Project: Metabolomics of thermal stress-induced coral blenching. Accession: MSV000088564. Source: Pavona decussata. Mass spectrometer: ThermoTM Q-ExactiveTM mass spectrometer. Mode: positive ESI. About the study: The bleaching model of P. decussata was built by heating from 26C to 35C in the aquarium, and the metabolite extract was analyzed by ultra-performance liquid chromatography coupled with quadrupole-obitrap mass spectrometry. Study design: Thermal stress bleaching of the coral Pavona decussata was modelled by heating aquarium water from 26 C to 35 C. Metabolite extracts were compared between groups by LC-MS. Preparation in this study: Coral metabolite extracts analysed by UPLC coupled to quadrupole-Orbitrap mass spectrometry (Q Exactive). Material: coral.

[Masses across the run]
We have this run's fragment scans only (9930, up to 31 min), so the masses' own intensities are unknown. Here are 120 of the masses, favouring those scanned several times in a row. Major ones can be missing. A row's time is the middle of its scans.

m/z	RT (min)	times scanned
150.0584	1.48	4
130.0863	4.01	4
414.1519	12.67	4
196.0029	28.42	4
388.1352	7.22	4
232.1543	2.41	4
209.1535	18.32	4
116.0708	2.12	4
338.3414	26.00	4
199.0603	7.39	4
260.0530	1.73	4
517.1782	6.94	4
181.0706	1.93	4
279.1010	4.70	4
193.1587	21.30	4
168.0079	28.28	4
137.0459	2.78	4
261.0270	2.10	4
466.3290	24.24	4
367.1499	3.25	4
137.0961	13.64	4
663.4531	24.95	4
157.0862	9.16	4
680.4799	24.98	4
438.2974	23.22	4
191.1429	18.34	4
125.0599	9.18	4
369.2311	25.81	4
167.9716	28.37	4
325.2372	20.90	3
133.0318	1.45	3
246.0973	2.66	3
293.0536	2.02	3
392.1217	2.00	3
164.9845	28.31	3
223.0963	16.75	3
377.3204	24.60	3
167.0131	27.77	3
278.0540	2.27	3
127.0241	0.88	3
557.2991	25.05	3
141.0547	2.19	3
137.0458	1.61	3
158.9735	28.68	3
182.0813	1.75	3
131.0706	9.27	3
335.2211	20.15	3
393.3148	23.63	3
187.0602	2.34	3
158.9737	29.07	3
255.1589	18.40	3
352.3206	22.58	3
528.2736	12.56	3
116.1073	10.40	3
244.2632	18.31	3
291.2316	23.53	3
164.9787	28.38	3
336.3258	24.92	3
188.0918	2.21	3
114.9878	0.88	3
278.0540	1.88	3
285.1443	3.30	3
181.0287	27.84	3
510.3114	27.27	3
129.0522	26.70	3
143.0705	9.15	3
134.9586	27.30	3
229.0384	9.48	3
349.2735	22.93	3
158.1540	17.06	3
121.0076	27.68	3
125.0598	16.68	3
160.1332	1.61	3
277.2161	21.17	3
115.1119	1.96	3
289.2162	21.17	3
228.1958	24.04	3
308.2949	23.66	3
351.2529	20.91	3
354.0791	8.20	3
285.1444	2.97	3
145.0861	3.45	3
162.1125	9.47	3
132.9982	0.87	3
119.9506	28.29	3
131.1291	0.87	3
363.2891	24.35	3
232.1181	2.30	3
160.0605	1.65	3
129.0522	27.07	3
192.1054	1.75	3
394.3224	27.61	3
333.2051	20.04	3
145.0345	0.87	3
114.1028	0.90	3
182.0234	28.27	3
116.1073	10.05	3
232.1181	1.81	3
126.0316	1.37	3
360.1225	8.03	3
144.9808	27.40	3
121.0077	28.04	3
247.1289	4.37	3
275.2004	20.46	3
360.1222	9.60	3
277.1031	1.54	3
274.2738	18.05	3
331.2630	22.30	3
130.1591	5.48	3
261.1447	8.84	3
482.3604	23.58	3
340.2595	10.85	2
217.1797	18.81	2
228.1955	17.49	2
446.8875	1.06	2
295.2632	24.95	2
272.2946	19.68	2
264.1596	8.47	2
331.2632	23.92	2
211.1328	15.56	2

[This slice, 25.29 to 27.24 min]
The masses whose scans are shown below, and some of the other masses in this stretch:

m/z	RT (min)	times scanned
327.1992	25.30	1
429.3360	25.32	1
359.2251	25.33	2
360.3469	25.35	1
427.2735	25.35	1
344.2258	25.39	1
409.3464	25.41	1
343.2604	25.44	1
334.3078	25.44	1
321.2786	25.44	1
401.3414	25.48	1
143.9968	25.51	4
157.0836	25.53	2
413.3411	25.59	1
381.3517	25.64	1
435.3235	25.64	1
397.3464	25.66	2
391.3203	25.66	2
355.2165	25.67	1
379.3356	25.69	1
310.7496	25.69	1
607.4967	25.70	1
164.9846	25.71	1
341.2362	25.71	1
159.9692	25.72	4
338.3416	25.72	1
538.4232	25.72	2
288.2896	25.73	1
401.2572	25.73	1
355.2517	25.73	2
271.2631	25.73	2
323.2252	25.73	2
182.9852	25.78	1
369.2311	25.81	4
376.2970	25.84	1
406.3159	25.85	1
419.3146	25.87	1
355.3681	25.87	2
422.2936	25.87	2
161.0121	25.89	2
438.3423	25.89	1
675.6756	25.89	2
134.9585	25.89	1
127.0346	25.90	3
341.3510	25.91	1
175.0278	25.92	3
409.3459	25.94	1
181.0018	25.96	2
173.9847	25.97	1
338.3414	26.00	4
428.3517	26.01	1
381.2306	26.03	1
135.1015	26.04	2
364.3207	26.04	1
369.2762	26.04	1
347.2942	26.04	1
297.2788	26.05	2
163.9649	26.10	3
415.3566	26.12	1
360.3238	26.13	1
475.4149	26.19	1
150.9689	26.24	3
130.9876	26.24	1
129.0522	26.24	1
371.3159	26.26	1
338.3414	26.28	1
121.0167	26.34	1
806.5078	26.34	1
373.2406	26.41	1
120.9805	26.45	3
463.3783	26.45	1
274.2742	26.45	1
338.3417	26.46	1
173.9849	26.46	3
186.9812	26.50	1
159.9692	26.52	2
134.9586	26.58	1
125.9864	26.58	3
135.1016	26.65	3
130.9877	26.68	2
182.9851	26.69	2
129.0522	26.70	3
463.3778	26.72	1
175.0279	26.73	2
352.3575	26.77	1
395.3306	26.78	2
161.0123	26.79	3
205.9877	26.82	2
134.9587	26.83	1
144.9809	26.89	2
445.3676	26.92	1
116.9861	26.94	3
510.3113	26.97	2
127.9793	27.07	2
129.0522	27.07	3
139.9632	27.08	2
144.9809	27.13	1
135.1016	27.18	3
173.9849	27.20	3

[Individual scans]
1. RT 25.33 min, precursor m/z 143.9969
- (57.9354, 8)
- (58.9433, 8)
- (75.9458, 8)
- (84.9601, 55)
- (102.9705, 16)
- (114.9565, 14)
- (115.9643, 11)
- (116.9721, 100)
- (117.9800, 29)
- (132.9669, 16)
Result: Likely inorganic or metal-containing ion.

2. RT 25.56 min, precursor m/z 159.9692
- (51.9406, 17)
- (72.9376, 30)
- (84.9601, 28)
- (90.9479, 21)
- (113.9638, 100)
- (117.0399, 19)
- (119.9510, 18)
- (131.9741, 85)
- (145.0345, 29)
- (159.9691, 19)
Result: Likely inorganic or metal-containing ion.

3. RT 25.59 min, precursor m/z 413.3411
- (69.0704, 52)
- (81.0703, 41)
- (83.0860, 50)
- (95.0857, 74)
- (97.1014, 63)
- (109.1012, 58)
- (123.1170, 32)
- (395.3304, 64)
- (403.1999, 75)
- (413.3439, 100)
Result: The ion is C28H45O2+. Likely class: Steroids and steroid derivatives.
Peaks:
- m/z 69.0704 C5H9+
- m/z 81.0703 C6H9+
- m/z 83.0860 C6H11+
- m/z 95.0857 C7H11+
- m/z 97.1014 C7H13+
- m/z 109.1012 C8H13+
- m/z 123.1170 C9H15+
- m/z 395.3304 C28H43O+ (H2O lost)
- m/z 413.3439 C28H45O2+ (precursor)

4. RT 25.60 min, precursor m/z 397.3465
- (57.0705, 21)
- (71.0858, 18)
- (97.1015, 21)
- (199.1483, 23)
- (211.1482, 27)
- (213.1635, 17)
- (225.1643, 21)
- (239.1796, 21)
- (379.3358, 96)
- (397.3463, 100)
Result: The ion is C28H45O+. Likely class: Steroids and steroid derivatives.
Peaks:
- m/z 57.0705 C4H9+
- m/z 71.0858 C5H11+
- m/z 97.1015 C7H13+
- m/z 199.1483 C15H19+
- m/z 211.1482 C16H19+
- m/z 213.1635 C16H21+
- m/z 225.1643 C17H21+
- m/z 239.1796 C18H23+
- m/z 379.3358 C28H43+ (H2O lost)
- m/z 397.3463 C28H45O+ (precursor)

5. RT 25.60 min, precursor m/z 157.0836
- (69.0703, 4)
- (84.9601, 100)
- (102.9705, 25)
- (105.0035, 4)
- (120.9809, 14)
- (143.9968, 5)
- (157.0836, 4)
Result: The ion is C6H14NaO3+. Another ion of the same compound would help confirm this. Some main peaks are unassigned, so the spectrum may be mixed.

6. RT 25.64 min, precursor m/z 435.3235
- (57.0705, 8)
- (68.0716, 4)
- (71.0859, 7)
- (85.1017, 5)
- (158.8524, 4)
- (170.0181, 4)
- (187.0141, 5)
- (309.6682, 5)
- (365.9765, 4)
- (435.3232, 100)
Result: The ion is C28H44NaO2+. Another ion of the same compound would help confirm this.

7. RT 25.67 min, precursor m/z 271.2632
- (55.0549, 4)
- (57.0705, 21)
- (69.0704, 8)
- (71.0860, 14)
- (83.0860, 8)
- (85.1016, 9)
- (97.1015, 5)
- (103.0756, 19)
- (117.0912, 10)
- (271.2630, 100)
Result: The ion is C17H35O2+. Likely class: Fatty Acyls.
Peaks:
- m/z 55.0549 C4H7+
- m/z 57.0705 C4H9+
- m/z 69.0704 C5H9+
- m/z 71.0860 C5H11+
- m/z 83.0860 C6H11+
- m/z 85.1016 C6H13+
- m/z 97.1015 C7H13+
- m/z 103.0756 C5H11O2+
- m/z 117.0912 C6H13O2+
- m/z 271.2630 C17H35O2+ (precursor)

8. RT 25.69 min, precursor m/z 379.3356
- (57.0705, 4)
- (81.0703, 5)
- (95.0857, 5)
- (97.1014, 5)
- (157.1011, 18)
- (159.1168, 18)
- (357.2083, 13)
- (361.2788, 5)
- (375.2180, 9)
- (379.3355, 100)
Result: The ion is C28H43+.
Candidates, with the chance of each:
- Cc1c2c(cc3c1CCC1(C)C3CCC1C(C)CCC(C)C(C)C)CC(O)CC2 as [M+H-H2O]+ 11%
- CC(C)C(C)CCC(C)C1CCC2C3=C(CCC21C)C1(C)CCC(O)CC1=CC3O as [M+H-2H2O]+ (in silico) 5%
- something else 84%
Peaks:
- m/z 57.0705 C4H9+
- m/z 81.0703 C6H9+
- m/z 95.0857 C7H11+
- m/z 97.1014 C7H13+
- m/z 157.1011 C12H13+
- m/z 159.1168 C12H15+
- m/z 379.3355 C28H43+ (precursor)

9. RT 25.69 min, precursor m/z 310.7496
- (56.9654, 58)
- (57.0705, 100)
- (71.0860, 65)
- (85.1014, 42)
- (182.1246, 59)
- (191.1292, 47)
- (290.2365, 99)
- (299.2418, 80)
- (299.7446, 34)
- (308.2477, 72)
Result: Fragments with one fitting formula: 85.1014 C6H13+, 71.0860 C5H11+, 57.0705 C4H9+.

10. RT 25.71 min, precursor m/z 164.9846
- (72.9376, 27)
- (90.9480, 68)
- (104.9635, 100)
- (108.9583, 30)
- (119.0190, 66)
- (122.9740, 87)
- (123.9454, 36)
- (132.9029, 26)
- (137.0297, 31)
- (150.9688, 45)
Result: Likely inorganic or metal-containing ion.

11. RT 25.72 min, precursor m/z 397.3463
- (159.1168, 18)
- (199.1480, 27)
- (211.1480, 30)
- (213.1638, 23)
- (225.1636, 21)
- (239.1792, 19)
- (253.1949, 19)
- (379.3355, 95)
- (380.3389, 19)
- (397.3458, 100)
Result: The ion is C28H45O+. Likely class: Steroids and steroid derivatives.
Peaks:
- m/z 159.1168 C12H15+
- m/z 199.1480 C15H19+
- m/z 211.1480 C16H19+
- m/z 213.1638 C16H21+
- m/z 225.1636 C17H21+
- m/z 239.1792 C18H23+
- m/z 253.1949 C19H25+
- m/z 379.3355 C28H43+ (H2O lost)
- m/z 397.3458 C28H45O+ (precursor)

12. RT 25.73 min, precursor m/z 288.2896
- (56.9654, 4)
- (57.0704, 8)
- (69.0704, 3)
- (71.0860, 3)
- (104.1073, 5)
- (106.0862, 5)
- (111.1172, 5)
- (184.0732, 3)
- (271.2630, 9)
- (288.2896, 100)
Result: C17H38NO2+ fits the precursor's mass; [M+H]+ of C17H37NO2. Structure not assigned.
Peaks:
- m/z 57.0704 C4H9+
- m/z 69.0704 C5H9+
- m/z 71.0860 C5H11+
- m/z 104.1073 C5H14NO+
- m/z 106.0862 C4H12NO2+
- m/z 111.1172 C8H15+
- m/z 271.2630 C17H35O2+ (NH3 lost)
- m/z 288.2896 C17H38NO2+ (precursor)

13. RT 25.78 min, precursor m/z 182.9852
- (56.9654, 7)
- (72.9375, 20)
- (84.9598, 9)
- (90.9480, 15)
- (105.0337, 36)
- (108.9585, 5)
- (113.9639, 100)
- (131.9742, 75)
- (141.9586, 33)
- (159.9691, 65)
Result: Likely inorganic or metal-containing ion.

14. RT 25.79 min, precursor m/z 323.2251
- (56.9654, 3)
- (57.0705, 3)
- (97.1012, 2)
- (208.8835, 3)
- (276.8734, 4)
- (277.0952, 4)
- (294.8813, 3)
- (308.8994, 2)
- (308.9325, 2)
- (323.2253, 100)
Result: Fragments with one fitting formula: 97.1012 C7H13+, 57.0705 C4H9+.

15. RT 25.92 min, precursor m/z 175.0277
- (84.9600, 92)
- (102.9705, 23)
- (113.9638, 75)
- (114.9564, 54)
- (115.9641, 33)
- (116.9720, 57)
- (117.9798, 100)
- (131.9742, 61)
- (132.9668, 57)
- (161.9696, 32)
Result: Likely inorganic or metal-containing ion.

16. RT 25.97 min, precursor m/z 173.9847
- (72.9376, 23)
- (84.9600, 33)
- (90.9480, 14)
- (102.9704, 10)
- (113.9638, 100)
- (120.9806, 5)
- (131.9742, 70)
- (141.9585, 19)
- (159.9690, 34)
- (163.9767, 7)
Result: Likely inorganic or metal-containing ion.

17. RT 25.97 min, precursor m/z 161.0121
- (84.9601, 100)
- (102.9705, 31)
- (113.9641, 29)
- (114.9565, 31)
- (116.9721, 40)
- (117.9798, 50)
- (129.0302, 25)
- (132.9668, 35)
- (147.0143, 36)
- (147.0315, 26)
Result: Likely inorganic or metal-containing ion.

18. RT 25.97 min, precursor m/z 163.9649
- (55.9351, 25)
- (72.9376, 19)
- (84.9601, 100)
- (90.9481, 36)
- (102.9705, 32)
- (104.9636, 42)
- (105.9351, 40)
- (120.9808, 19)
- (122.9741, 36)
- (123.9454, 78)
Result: Likely inorganic or metal-containing ion.

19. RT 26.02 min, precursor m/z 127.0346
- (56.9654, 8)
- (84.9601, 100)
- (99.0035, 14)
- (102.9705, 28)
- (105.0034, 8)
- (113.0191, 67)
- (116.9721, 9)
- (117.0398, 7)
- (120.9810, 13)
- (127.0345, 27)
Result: Precursor loses C2H4 to 99.0035.

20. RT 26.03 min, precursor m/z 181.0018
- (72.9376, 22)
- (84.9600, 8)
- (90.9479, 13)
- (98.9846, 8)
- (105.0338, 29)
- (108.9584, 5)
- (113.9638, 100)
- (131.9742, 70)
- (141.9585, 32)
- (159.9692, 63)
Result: Likely inorganic or metal-containing ion.

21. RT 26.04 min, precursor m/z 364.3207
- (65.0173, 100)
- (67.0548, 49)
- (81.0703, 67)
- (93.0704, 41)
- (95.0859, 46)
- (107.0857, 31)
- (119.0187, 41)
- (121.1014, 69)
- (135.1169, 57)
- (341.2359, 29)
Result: The ion is C23H42NO2+.
Peaks:
- m/z 67.0548 C5H7+
- m/z 81.0703 C6H9+
- m/z 93.0704 C7H9+
- m/z 95.0859 C7H11+
- m/z 107.0857 C8H11+
- m/z 121.1014 C9H13+
- m/z 135.1169 C10H15+

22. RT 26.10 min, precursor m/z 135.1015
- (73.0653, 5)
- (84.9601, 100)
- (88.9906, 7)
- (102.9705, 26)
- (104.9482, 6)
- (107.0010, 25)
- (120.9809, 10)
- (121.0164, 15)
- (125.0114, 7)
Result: Ion C6H15O3+, likely [M+H]+ of C6H14O3; structure open. Some main peaks are unassigned, so the spectrum may be mixed.

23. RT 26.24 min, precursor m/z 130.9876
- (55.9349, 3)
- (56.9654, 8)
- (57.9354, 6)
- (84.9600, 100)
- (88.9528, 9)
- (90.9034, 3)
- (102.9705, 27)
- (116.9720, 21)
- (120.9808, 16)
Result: Likely inorganic or metal-containing ion.

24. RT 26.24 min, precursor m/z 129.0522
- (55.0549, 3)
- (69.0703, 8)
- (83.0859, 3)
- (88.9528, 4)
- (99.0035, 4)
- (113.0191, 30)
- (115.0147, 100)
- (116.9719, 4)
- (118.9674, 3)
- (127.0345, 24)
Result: Ion formula probably C4H10NaO3+. The call may need more than this one scan. Some main peaks are unassigned, so the spectrum may be mixed.

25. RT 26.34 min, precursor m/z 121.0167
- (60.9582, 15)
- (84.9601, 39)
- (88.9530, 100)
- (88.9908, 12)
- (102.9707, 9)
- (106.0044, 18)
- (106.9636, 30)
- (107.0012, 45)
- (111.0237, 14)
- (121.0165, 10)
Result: Precursor loses CH4O to 88.9908.

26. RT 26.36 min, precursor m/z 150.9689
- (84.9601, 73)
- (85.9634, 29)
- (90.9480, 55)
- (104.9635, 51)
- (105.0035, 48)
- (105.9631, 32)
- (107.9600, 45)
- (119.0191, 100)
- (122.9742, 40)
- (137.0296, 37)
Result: Precursor loses CO to 122.9742, CH2O2 to 104.9635, C2H4O2 to 90.9480.

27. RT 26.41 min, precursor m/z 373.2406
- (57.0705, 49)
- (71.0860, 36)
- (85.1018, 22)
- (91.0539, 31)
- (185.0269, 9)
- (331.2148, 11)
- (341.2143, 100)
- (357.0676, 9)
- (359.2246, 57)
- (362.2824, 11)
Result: Precursor loses CH4O to 341.2143. Fragments with one fitting formula: 91.0539 C7H7+, 85.1018 C6H13+, 71.0860 C5H11+, 57.0705 C4H9+. Possible markers: 91.0539 (benzyl or tropylium). Tentative formulas, best first: C20H37O4S+, score 0.42.

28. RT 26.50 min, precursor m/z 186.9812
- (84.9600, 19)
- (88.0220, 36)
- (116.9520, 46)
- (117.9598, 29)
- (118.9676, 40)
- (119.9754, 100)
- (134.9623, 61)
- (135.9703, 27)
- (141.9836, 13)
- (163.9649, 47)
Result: Likely inorganic or metal-containing ion.

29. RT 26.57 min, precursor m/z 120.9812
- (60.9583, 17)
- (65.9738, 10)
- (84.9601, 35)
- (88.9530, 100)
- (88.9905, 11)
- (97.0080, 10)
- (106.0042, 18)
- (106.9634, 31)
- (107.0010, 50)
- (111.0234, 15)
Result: Precursor loses 2 H2O to 84.9601.

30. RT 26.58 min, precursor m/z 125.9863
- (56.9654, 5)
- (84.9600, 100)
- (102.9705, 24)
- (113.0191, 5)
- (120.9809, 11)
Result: Reads as calcium adduct ion (CaC3H4NO2+).

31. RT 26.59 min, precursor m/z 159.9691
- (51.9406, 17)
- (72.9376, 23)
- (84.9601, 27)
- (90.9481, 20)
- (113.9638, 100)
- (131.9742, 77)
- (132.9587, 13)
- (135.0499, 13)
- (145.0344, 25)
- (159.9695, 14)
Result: Likely inorganic or metal-containing ion.

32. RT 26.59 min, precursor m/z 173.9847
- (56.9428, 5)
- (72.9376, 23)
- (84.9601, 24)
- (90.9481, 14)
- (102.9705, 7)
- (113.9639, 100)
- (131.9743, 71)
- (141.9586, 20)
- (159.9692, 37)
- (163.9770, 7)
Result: Likely inorganic or metal-containing ion.

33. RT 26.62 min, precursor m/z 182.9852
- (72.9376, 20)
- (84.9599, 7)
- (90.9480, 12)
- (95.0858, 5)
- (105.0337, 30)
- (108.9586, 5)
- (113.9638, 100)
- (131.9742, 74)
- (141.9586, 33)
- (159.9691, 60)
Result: Likely inorganic or metal-containing ion.

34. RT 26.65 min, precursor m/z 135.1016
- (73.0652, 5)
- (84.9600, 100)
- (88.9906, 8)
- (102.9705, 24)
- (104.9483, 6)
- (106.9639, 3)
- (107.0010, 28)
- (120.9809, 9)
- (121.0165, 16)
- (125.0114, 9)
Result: Ion C6H15O3+, likely [M+H]+ of C6H14O3; structure open. Some main peaks are unassigned, so the spectrum may be mixed.

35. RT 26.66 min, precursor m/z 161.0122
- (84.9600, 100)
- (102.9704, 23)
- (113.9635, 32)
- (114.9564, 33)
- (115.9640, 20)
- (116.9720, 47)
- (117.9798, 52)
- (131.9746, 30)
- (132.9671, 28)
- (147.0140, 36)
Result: Likely inorganic or metal-containing ion.

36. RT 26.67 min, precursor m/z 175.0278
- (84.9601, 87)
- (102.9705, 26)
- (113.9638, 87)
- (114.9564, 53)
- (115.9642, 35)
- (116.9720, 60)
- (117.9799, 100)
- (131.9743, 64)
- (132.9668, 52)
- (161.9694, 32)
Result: Likely inorganic or metal-containing ion.

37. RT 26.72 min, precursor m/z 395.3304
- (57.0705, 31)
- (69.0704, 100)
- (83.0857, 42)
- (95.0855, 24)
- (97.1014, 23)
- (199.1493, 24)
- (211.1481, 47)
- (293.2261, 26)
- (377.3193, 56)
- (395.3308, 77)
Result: Ion C28H43O+, likely [M+H]+ of C28H42O; structure open.
Candidates, with the chance of each:
- CC(C)C(C)C=CC(C)C1CC=C2C3=C(CCC21C)C1(C)CCC(O)CC1=CC3 as [M+H]+ 22%
- Cerevisterol, CC(C)C(C)C=CC(C)C1CCC2C3=CC(O)C4(O)CC(O)CCC4(C)C3CCC21C as [M+H-2H2O]+ 14%
- something else 64%
Peaks:
- m/z 57.0705 C4H9+
- m/z 69.0704 C5H9+
- m/z 83.0857 C6H11+
- m/z 95.0855 C7H11+
- m/z 97.1014 C7H13+
- m/z 199.1493 C15H19+
- m/z 211.1481 C16H19+
- m/z 293.2261 C22H29+
- m/z 395.3308 C28H43O+ (precursor)

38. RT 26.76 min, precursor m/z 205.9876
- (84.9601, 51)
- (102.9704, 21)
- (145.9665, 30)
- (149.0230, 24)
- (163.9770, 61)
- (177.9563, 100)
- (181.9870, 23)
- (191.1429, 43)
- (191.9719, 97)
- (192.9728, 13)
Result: Likely inorganic or metal-containing ion.

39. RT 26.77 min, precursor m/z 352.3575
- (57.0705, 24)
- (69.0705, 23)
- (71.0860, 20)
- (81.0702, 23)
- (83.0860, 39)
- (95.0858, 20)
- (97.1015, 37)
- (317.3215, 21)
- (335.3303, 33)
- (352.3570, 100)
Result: Ion C23H46NO+, likely [M+H]+ of C23H45NO; structure open. Likely class: Fatty Acyls.
Peaks:
- m/z 57.0705 C4H9+
- m/z 69.0705 C5H9+
- m/z 71.0860 C5H11+
- m/z 81.0702 C6H9+
- m/z 83.0860 C6H11+
- m/z 95.0858 C7H11+
- m/z 97.1015 C7H13+
- m/z 317.3215 C23H41+ (H2O + NH3 lost)
- m/z 335.3303 C23H43O+ (NH3 lost)
- m/z 352.3570 C23H46NO+ (precursor)

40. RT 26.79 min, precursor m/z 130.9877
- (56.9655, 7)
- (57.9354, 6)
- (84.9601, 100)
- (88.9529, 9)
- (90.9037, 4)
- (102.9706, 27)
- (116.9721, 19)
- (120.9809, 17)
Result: Likely inorganic or metal-containing ion.

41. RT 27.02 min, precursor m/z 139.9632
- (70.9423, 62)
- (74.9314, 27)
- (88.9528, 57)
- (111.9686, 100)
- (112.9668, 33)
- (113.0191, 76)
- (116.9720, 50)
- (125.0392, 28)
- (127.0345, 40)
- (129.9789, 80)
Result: Precursor loses CO to 111.9686.

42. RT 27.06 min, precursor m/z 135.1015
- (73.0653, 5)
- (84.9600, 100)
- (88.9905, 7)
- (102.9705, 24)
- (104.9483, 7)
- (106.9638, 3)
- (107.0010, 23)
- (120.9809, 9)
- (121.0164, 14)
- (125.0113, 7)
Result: Ion C6H15O3+, likely [M+H]+ of C6H14O3; structure open. Some main peaks are unassigned, so the spectrum may be mixed.

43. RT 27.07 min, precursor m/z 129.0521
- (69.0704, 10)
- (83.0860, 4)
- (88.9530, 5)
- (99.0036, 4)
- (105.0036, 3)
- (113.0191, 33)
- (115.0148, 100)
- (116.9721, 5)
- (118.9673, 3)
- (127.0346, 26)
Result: Ion formula probably C4H10NaO3+. The call may need more than this one scan. Some main peaks are unassigned, so the spectrum may be mixed.

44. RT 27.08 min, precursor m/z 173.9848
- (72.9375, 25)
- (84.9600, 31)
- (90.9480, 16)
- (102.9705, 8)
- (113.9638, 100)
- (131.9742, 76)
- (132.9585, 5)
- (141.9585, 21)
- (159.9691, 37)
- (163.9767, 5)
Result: Likely inorganic or metal-containing ion.

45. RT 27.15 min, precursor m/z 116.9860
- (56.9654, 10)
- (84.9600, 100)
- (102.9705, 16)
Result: Likely inorganic or metal-containing ion.

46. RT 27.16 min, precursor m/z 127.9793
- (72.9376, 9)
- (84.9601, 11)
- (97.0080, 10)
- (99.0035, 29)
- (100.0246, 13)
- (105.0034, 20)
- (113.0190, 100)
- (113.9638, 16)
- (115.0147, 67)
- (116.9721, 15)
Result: No confident match or formula.

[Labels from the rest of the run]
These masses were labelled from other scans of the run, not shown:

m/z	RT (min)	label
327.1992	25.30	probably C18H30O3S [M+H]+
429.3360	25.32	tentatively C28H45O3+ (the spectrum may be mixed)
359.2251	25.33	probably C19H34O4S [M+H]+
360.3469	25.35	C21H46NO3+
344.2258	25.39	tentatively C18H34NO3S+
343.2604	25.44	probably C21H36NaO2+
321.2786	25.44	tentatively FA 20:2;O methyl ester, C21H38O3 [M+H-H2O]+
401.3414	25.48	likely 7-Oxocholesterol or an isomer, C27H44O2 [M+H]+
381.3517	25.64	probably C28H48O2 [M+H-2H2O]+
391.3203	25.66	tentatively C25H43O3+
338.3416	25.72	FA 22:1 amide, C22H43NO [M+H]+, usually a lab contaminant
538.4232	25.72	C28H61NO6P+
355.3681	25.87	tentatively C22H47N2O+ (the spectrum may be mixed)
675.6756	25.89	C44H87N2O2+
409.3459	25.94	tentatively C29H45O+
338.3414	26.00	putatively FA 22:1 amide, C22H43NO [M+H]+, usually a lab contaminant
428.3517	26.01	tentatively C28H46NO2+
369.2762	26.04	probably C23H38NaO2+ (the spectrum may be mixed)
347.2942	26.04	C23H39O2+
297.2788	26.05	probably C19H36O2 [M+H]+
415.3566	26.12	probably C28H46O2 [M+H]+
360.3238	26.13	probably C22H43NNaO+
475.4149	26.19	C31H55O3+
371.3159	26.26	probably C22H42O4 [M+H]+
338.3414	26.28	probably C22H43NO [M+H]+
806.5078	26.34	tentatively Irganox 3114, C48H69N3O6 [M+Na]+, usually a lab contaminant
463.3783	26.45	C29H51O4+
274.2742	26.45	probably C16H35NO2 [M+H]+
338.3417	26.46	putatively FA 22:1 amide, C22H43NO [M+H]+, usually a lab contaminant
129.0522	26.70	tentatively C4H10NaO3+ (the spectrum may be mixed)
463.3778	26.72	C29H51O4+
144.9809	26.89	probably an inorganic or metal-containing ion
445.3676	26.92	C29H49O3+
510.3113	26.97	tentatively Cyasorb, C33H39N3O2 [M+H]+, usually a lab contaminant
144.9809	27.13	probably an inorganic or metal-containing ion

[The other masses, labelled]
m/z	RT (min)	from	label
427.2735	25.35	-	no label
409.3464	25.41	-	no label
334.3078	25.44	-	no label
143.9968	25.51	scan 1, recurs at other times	probably an inorganic or metal-containing ion (perhaps background, or a peak's tail)
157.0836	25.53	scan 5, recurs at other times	probably C6H14NaO3+ (the spectrum may be mixed) (perhaps background, or a peak's tail)
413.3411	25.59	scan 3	C28H45O2+
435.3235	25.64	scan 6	probably C28H44NaO2+
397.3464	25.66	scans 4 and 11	C28H45O+
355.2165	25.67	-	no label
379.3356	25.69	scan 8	C28H43+
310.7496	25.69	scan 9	no label
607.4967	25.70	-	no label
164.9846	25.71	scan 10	probably an inorganic or metal-containing ion
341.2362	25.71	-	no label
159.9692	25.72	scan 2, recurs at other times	probably an inorganic or metal-containing ion (perhaps background, or a peak's tail)
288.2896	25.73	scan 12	probably C17H37NO2 [M+H]+
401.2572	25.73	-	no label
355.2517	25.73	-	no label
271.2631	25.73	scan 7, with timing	probably [M+H-NH3]+ of the molecule that gives 288.2896 (C17H37NO2)
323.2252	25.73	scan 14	no label
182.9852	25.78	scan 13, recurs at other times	probably an inorganic or metal-containing ion (perhaps background, or a peak's tail)
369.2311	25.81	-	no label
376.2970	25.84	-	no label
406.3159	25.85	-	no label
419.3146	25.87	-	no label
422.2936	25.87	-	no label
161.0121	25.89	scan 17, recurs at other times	probably an inorganic or metal-containing ion (perhaps background, or a peak's tail)
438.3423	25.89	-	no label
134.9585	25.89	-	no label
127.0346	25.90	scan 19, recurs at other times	no label (perhaps background, or a peak's tail)
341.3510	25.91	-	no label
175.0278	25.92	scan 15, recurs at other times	probably an inorganic or metal-containing ion (perhaps background, or a peak's tail)
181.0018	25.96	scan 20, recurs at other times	probably an inorganic or metal-containing ion (perhaps background, or a peak's tail)
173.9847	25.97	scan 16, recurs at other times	probably an inorganic or metal-containing ion (perhaps background, or a peak's tail)
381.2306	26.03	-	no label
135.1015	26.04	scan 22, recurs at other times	probably C6H14O3 [M+H]+ (the spectrum may be mixed) (perhaps background, or a peak's tail)
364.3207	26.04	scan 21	C23H42NO2+
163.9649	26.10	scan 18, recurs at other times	probably an inorganic or metal-containing ion (perhaps background, or a peak's tail)
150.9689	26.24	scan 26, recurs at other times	no label (perhaps background, or a peak's tail)
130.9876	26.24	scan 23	probably an inorganic or metal-containing ion
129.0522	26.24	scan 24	tentatively C4H10NaO3+ (the spectrum may be mixed)
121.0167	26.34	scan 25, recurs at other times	no label (perhaps background, or a peak's tail)
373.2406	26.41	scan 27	no label
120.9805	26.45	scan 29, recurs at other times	no label (perhaps background, or a peak's tail)
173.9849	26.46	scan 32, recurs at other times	probably an inorganic or metal-containing ion (perhaps background, or a peak's tail)
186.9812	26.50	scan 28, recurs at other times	probably an inorganic or metal-containing ion (perhaps background, or a peak's tail)
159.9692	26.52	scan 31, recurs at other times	probably an inorganic or metal-containing ion (perhaps background, or a peak's tail)
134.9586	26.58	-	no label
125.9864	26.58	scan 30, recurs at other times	probably a calcium adduct ion (perhaps background, or a peak's tail)
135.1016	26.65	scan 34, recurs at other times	probably C6H14O3 [M+H]+ (the spectrum may be mixed) (perhaps background, or a peak's tail)
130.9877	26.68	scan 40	probably an inorganic or metal-containing ion
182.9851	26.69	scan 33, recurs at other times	probably an inorganic or metal-containing ion (perhaps background, or a peak's tail)
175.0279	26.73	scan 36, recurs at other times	probably an inorganic or metal-containing ion (perhaps background, or a peak's tail)
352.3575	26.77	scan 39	probably C23H45NO [M+H]+
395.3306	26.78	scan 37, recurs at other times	probably C28H42O [M+H]+ (perhaps background, or a peak's tail)
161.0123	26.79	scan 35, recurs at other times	probably an inorganic or metal-containing ion (perhaps background, or a peak's tail)
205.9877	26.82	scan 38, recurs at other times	probably an inorganic or metal-containing ion (perhaps background, or a peak's tail)
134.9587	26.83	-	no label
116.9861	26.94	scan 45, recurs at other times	probably an inorganic or metal-containing ion (perhaps background, or a peak's tail)
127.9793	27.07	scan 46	no label
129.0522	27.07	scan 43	tentatively C4H10NaO3+ (the spectrum may be mixed)
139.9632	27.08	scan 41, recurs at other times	no label (perhaps background, or a peak's tail)
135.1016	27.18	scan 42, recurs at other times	probably C6H14O3 [M+H]+ (the spectrum may be mixed) (perhaps background, or a peak's tail)
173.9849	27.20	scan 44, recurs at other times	probably an inorganic or metal-containing ion (perhaps background, or a peak's tail)

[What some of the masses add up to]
- At 25.73 min, 2 masses probably come from one molecule, C17H37NO2: 288.2896 [M+H]+ and 271.2631 [M+H-NH3]+.